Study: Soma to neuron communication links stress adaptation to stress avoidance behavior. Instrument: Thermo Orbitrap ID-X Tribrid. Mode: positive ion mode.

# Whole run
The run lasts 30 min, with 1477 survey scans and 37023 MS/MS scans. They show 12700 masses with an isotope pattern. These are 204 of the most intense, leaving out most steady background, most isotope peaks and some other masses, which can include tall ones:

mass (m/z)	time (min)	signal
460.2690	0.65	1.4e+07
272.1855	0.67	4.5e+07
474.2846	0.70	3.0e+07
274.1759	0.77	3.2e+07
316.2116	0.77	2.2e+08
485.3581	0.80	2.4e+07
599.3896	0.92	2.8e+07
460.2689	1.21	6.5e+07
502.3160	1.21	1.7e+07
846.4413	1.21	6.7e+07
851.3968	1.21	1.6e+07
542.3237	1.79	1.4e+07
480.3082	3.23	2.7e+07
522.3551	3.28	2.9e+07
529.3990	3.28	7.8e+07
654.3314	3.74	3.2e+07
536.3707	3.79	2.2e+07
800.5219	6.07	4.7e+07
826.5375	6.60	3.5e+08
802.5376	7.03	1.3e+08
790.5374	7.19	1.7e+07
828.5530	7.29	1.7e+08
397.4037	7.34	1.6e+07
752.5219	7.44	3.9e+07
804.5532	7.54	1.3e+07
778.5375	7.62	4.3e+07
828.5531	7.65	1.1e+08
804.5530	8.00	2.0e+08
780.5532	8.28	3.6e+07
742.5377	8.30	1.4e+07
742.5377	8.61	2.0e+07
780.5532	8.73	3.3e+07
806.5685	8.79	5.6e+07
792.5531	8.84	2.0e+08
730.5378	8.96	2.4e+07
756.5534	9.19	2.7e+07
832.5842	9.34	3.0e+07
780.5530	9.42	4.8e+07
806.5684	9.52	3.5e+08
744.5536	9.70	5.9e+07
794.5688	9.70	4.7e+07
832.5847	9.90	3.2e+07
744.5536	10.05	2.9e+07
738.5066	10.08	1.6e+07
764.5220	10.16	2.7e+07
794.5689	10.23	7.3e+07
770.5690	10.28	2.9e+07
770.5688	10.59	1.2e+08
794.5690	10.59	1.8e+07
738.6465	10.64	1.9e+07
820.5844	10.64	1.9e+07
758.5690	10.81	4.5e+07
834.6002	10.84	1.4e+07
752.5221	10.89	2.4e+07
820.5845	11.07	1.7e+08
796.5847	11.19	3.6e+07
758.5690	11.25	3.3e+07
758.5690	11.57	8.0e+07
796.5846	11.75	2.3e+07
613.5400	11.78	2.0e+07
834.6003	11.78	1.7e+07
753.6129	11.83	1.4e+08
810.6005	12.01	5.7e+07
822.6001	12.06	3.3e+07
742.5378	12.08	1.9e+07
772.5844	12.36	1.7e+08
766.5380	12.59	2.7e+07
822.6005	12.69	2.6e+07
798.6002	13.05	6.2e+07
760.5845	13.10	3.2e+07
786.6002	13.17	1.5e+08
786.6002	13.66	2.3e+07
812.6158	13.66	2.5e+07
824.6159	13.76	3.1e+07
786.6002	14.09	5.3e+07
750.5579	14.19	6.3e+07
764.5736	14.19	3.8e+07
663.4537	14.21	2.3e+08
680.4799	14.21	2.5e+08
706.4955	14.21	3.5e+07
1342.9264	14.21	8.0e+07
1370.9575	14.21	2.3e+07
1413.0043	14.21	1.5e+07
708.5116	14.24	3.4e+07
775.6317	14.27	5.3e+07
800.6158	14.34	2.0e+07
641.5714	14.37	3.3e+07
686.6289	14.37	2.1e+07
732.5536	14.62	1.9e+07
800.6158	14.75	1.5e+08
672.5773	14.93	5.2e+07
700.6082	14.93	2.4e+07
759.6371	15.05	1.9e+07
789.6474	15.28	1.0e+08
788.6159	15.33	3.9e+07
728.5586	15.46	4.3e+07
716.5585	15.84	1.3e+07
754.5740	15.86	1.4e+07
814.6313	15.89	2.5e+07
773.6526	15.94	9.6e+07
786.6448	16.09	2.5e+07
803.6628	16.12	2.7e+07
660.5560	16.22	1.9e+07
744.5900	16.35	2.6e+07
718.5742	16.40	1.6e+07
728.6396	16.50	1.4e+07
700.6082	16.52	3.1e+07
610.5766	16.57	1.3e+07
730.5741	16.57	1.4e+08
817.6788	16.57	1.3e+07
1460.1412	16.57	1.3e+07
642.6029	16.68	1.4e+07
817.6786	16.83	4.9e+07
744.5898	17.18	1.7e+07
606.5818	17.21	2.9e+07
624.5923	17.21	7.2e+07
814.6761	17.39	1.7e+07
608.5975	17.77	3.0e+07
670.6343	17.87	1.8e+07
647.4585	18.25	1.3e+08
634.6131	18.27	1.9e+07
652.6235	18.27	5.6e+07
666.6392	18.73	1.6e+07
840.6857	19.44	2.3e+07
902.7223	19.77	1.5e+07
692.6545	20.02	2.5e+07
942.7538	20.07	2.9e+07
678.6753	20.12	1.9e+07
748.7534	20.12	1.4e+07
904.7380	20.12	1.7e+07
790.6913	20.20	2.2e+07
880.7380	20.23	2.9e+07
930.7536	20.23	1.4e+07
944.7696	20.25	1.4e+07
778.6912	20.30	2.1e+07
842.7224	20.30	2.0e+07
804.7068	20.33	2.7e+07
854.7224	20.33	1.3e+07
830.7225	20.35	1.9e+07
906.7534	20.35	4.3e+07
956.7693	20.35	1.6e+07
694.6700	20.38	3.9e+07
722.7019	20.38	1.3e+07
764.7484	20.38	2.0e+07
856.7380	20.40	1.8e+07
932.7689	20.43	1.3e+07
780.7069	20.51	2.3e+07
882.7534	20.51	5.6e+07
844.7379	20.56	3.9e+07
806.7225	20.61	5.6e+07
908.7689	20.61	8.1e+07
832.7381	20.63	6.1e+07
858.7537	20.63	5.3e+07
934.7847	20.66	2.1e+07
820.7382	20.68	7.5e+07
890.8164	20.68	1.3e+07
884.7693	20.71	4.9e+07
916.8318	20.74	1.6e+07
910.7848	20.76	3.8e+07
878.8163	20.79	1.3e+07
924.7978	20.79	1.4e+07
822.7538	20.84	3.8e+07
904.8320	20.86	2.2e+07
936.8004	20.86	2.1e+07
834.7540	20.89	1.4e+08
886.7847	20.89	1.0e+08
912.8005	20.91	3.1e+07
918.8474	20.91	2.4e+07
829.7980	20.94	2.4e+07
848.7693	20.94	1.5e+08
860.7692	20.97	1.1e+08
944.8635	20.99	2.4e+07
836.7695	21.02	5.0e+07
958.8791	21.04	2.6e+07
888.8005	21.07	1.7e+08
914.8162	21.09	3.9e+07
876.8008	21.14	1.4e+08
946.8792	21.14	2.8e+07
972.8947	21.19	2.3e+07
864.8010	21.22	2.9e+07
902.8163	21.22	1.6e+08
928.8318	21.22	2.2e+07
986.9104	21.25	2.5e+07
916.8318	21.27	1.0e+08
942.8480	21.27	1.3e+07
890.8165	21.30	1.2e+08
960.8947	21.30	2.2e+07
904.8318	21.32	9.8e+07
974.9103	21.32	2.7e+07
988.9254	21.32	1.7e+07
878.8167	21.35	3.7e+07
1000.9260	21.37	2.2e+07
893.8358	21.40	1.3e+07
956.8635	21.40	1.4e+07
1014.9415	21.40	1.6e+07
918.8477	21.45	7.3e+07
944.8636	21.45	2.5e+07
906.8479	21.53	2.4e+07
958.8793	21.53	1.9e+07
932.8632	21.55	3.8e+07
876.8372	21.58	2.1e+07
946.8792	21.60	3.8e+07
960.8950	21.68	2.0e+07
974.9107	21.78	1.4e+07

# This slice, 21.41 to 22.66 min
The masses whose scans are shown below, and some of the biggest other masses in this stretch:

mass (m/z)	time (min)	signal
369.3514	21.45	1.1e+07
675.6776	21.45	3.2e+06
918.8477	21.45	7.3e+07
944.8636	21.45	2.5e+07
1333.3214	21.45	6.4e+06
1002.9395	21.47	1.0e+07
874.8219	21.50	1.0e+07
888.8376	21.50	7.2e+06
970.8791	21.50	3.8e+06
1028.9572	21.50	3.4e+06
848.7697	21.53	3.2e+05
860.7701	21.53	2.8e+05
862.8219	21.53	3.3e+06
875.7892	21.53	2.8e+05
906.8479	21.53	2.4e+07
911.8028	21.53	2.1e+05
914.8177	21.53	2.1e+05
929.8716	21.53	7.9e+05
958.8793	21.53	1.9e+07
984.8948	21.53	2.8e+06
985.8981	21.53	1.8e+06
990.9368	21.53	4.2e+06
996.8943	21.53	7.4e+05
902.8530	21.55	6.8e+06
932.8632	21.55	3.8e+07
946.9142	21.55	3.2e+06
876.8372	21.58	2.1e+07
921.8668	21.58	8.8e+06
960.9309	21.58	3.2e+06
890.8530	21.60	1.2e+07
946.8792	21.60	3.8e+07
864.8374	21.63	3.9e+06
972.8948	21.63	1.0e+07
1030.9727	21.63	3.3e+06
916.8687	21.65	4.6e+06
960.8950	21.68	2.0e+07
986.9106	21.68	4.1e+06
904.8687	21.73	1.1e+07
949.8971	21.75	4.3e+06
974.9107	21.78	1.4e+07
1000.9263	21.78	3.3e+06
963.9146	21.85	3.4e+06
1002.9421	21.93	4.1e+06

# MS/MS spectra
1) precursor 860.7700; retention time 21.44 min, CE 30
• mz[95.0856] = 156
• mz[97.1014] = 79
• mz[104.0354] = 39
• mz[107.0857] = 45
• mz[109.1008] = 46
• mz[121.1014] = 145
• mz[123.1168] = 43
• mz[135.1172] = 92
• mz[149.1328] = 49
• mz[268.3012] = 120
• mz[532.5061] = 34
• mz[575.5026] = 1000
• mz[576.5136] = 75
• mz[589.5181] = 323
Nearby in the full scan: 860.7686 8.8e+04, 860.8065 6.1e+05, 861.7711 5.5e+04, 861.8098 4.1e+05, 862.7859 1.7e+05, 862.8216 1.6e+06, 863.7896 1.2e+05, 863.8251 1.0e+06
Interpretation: Likely formula C54H98O6 ([M+NH4]+, ion C54H102NO6+). Estimated probability 0.94. Class: Glycerolipids.
Assigned peaks: 589.5181: C38H69O4+; 575.5026: C37H67O4+; 149.1328: C11H17+; 135.1172: C10H15+; 123.1168: C9H15+; 121.1014: C9H13+; 109.1008: C8H13+; 107.0857: C8H11+; 97.1014: C7H13+; 95.0856: C7H11+

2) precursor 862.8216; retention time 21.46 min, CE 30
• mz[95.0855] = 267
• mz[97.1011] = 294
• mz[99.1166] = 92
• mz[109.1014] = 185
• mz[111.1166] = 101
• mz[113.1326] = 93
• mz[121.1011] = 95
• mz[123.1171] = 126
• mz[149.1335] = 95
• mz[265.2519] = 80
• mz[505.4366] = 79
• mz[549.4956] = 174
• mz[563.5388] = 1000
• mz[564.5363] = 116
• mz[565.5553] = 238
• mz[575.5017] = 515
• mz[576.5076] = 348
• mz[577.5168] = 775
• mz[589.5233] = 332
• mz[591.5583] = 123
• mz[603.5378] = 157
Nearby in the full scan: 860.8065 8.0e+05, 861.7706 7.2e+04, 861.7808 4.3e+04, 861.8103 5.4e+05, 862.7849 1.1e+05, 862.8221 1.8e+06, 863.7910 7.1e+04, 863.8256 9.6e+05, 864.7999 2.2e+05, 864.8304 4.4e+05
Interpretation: Tentative composition C55H108NO5+.
Assigned peaks: 577.5168: C37H69O4+; 565.5553: C37H73O3+; 563.5388: C37H71O3+; 265.2519: C18H33O+; 123.1171: C9H15+; 121.1011: C9H13+; 113.1326: C8H17+; 111.1166: C8H15+; 109.1014: C8H13+; 99.1166: C7H15+; 97.1011: C7H13+; 95.0855: C7H11+

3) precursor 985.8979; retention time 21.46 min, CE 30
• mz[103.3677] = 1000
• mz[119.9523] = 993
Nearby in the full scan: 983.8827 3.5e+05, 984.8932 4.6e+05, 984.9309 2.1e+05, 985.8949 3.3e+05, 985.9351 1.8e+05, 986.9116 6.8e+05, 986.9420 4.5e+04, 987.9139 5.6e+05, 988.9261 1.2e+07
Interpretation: Tentative composition C63H118NO6+. The selected precursor is its M+1 isotope peak.

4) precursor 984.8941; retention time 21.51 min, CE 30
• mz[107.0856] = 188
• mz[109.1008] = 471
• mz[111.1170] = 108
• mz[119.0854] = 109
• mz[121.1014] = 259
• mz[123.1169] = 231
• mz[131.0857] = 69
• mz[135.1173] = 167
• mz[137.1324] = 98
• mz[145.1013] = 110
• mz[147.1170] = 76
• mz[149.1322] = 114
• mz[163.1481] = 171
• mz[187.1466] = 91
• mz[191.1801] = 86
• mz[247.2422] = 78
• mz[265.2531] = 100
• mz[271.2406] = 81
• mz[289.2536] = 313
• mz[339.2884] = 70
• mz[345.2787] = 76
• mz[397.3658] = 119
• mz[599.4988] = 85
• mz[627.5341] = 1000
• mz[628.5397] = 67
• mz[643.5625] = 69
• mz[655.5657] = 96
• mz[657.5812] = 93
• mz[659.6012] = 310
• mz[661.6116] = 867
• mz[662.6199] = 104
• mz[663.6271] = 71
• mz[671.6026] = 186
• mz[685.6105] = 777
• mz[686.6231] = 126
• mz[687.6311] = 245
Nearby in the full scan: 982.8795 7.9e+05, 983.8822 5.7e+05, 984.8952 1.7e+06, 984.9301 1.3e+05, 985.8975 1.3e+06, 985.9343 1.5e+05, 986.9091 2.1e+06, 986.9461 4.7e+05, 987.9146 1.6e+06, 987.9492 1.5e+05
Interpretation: Tentative composition C63H118NO6+.
Assigned peaks: 685.6105: C45H81O4+; 663.6271: C43H83O4+; 661.6116: C43H81O4+; 657.5812: C43H77O4+; 655.5657: C43H75O4+; 627.5341: C41H71O4+; 397.3658: C25H49O3+; 345.2787: C23H37O2+; 339.2884: C21H39O3+; 271.2406: C20H31+; 247.2422: C18H31+; 163.1481: C12H19+; 149.1322: C11H17+; 147.1170: C11H15+; 145.1013: C11H13+; 137.1324: C10H17+; 135.1173: C10H15+; 131.0857: C10H11+; 123.1169: C9H15+; 121.1014: C9H13+; 119.0854: C9H11+; 111.1170: C8H15+; 109.1008: C8H13+; 107.0856: C8H11+

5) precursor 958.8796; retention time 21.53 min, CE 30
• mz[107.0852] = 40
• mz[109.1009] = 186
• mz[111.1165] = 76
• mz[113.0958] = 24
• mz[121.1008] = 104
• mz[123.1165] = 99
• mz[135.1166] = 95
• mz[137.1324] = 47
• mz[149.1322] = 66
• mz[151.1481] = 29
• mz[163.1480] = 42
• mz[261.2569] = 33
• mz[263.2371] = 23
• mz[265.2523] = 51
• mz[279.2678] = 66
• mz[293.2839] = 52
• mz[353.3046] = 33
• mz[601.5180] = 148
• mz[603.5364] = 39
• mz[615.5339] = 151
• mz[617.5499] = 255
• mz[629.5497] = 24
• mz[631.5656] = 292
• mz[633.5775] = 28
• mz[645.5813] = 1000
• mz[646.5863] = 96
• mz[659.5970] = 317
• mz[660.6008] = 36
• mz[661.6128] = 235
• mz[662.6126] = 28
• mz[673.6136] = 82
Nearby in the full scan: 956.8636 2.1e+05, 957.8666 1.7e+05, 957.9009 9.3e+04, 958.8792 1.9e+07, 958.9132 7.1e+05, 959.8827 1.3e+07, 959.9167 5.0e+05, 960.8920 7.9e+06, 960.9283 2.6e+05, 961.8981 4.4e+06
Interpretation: Lipid: TG 58:3 (C61H112O6, [M+NH4]+).
Assigned peaks: 661.6128: C43H81O4+; 659.5970: C43H79O4+; 645.5813: C42H77O4+; 631.5656: C41H75O4+; 617.5499: C40H73O4+; 615.5339: C40H71O4+; 601.5180: C39H69O4+; 293.2839: C20H37O+; 279.2678: C19H35O+; 265.2523: C18H33O+; 163.1480: C12H19+; 149.1322: C11H17+; 137.1324: C10H17+; 135.1166: C10H15+; 123.1165: C9H15+; 121.1008: C9H13+; 111.1165: C8H15+; 109.1009: C8H13+; 107.0852: C8H11+

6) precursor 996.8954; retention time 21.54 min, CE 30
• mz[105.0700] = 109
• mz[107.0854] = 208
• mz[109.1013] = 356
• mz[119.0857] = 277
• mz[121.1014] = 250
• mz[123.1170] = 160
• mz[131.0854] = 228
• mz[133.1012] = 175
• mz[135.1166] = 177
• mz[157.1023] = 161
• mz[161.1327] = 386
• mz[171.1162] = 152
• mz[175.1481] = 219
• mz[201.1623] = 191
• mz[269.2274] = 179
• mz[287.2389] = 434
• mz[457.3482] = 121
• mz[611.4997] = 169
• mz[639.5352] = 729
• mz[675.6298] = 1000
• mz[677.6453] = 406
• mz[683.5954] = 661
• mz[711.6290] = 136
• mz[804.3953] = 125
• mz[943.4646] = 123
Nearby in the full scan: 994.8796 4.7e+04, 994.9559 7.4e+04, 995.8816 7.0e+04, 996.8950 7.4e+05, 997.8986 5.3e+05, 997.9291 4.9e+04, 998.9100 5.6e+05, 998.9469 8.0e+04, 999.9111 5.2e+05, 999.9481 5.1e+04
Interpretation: The ion is C64H118NO6+. Estimated probability 1.00.
Assigned peaks: 711.6290: C47H83O4+; 683.5954: C45H79O4+; 677.6453: C47H83NO+•; 675.6298: C47H81NO+•; 639.5352: C42H71O4+; 175.1481: C13H19+; 171.1162: C13H15+; 161.1327: C12H17+; 135.1166: C10H15+; 133.1012: C10H13+; 131.0854: C10H11+; 123.1170: C9H15+; 121.1014: C9H13+; 119.0857: C9H11+; 109.1013: C8H13+; 107.0854: C8H11+; 105.0700: C8H9+

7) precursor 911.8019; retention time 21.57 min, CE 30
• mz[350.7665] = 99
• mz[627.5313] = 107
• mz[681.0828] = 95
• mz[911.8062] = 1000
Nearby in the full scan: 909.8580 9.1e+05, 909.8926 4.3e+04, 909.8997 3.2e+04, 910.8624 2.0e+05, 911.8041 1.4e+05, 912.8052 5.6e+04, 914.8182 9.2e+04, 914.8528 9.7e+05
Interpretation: The ion is C57H108NaO6+. Another ion of the same compound would help confirm this.

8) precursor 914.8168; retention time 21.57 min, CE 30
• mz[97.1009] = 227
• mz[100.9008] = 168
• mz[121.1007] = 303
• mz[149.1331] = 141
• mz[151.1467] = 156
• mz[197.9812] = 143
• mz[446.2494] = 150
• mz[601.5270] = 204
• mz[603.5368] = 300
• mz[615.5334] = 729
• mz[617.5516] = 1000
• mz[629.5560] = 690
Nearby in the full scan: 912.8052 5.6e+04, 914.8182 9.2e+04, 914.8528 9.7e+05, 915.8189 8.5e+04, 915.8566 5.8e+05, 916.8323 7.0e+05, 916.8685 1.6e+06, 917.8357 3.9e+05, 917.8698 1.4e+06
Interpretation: The ion is C58H108NO6+. Estimated probability 1.00. The spectrum may be mixed.
Assigned peaks: 615.5334: C40H71O4+; 149.1331: C11H17+; 121.1007: C9H13+; 97.1009: C7H13+

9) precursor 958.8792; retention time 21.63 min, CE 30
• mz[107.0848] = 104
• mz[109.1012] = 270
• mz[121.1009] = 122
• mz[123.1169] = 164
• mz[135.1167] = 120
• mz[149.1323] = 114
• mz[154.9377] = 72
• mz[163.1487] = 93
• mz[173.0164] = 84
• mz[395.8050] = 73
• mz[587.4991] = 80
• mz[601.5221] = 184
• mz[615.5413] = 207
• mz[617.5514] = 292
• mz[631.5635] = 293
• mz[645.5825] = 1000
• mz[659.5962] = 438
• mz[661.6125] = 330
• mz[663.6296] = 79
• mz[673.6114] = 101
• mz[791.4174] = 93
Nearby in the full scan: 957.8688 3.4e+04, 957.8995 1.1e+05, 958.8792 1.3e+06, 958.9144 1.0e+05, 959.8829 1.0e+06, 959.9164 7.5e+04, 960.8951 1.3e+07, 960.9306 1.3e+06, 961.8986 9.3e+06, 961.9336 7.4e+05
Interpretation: The ion is C61H116NO6+. Estimated probability 0.99. Class: Glycerolipids.
Assigned peaks: 673.6114: C44H81O4+; 661.6125: C43H81O4+; 659.5962: C43H79O4+; 631.5635: C41H75O4+; 163.1487: C12H19+; 149.1323: C11H17+; 135.1167: C10H15+; 123.1169: C9H15+; 121.1009: C9H13+; 109.1012: C8H13+; 107.0848: C8H11+

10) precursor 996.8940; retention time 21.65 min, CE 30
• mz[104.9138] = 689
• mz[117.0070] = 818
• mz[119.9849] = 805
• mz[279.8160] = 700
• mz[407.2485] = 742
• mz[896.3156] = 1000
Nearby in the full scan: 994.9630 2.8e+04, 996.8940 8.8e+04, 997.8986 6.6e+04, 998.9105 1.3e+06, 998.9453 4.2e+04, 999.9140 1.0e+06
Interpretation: Tentative composition C62H119NNaO6+. Another ion of the same compound would help confirm this. Some main peaks are unassigned, so the spectrum may be mixed.

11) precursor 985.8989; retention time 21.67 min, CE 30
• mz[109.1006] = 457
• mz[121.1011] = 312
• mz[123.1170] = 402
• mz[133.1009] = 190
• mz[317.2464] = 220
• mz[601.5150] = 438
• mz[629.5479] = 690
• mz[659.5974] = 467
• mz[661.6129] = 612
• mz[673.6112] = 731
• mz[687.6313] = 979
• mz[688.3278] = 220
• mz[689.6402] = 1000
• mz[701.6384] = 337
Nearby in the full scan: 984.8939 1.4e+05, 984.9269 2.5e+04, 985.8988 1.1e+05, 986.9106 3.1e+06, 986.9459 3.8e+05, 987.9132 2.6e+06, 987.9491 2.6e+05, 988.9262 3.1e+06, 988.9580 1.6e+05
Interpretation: The ion is C63H118NO6+. Estimated probability 0.94. Class: Glycerolipids. The selected precursor is its M+1 isotope peak.

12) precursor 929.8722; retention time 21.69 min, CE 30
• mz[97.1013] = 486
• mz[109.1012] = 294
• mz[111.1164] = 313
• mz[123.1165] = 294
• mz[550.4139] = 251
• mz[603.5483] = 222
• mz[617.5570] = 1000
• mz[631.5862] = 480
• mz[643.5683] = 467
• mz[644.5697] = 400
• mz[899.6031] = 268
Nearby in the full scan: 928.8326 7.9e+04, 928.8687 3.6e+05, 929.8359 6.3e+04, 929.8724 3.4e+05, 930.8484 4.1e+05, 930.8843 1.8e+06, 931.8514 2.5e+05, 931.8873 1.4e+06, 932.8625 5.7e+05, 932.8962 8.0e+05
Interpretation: Tentative composition C60H114NO5+. The selected precursor is its M+1 isotope peak.

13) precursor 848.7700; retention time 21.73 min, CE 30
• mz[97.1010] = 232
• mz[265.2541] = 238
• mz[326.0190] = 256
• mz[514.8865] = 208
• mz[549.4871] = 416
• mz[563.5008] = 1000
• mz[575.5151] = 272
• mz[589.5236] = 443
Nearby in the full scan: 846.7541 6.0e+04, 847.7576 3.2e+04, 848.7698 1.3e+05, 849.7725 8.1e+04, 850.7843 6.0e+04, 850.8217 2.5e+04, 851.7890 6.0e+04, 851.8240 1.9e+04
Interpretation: Tentative composition C53H102NO6+.
Assigned peaks: 563.5008: C36H67O4+; 549.4871: C35H65O4+; 97.1010: C7H13+

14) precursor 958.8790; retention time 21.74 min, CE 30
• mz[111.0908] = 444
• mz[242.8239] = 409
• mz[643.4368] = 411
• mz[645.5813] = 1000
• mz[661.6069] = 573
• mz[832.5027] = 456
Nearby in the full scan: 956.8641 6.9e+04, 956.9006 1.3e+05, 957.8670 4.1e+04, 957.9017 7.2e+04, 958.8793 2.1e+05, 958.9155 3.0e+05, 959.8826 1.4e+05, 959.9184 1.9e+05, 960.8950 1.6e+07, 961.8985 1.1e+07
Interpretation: Tentative composition C61H116NO6+. The spectrum may be mixed.

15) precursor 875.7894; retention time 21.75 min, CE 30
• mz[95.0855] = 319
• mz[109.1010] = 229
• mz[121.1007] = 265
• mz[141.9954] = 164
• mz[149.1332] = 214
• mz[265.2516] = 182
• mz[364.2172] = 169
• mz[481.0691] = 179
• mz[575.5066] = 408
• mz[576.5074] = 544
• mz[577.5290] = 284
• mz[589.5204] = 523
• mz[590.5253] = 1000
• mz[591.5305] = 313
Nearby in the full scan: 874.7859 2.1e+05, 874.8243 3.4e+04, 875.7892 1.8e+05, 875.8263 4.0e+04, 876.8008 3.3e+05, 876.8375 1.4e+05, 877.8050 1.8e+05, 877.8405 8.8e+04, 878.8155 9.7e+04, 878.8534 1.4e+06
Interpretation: Tentative composition C55H104NO6+. The selected precursor is its M+1 isotope peak.

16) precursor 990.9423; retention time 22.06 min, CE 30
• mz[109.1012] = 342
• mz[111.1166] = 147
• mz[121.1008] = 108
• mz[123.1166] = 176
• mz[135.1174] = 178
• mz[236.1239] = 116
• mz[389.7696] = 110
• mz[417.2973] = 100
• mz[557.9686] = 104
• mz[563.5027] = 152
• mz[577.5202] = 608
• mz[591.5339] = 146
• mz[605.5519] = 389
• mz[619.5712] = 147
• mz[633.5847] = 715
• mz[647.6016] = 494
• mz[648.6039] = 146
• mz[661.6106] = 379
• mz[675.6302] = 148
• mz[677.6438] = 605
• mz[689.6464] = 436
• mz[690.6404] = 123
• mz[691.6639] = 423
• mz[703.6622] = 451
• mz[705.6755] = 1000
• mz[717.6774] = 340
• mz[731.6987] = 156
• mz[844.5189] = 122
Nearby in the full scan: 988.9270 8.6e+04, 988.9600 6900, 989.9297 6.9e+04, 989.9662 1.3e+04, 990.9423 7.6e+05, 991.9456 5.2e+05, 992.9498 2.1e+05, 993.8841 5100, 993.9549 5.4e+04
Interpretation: triacylglycerol; TG 60:1; C63H120O6; [M+NH4]+.
Assigned peaks: 705.6755: C46H89O4+; 677.6438: C44H85O4+; 661.6106: C43H81O4+; 591.5339: C38H71O4+; 563.5027: C36H67O4+; 135.1174: C10H15+; 123.1166: C9H15+; 121.1008: C9H13+; 111.1166: C8H15+; 109.1012: C8H13+

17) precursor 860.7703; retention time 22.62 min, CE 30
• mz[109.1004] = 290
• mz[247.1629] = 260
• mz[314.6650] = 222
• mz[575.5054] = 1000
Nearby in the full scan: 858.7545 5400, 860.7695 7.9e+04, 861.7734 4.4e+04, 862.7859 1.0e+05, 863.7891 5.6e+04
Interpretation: Tentative composition C54H102NO6+.

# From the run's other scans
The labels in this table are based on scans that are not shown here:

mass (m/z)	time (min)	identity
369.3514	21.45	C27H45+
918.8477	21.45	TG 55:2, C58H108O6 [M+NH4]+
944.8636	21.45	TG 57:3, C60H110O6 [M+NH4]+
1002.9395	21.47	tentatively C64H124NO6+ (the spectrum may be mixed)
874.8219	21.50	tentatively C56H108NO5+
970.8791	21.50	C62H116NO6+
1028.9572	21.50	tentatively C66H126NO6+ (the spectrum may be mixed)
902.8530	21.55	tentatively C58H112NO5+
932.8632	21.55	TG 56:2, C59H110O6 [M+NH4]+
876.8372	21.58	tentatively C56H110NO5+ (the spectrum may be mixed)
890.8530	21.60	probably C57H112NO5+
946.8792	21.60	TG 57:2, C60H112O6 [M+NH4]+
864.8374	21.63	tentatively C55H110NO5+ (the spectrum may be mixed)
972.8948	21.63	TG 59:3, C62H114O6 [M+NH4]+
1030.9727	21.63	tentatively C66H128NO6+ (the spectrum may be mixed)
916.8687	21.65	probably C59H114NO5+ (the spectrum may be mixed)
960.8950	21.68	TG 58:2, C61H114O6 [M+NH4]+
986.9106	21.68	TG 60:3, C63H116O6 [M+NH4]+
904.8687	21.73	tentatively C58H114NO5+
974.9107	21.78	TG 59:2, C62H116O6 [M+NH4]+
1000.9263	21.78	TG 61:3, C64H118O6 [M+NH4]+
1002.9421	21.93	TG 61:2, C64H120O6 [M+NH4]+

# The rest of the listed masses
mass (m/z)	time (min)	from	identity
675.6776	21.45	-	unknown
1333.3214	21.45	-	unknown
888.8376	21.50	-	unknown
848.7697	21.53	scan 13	tentatively C53H102NO6+
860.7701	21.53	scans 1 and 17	probably C54H98O6 [M+NH4]+
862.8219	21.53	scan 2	tentatively C55H108NO5+
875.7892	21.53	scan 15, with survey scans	probably an isotope peak of 874.7857
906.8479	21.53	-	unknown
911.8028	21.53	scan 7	probably C57H108NaO6+
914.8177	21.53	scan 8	C58H108NO6+ (the spectrum may be mixed)
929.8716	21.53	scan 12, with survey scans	probably an isotope peak of 928.8683
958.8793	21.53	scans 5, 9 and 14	TG 58:3, C61H112O6 [M+NH4]+
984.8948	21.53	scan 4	tentatively C63H118NO6+
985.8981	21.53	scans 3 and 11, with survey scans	probably an isotope peak of 984.8948
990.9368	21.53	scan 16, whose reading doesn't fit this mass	unknown
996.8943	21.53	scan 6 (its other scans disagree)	C64H118NO6+
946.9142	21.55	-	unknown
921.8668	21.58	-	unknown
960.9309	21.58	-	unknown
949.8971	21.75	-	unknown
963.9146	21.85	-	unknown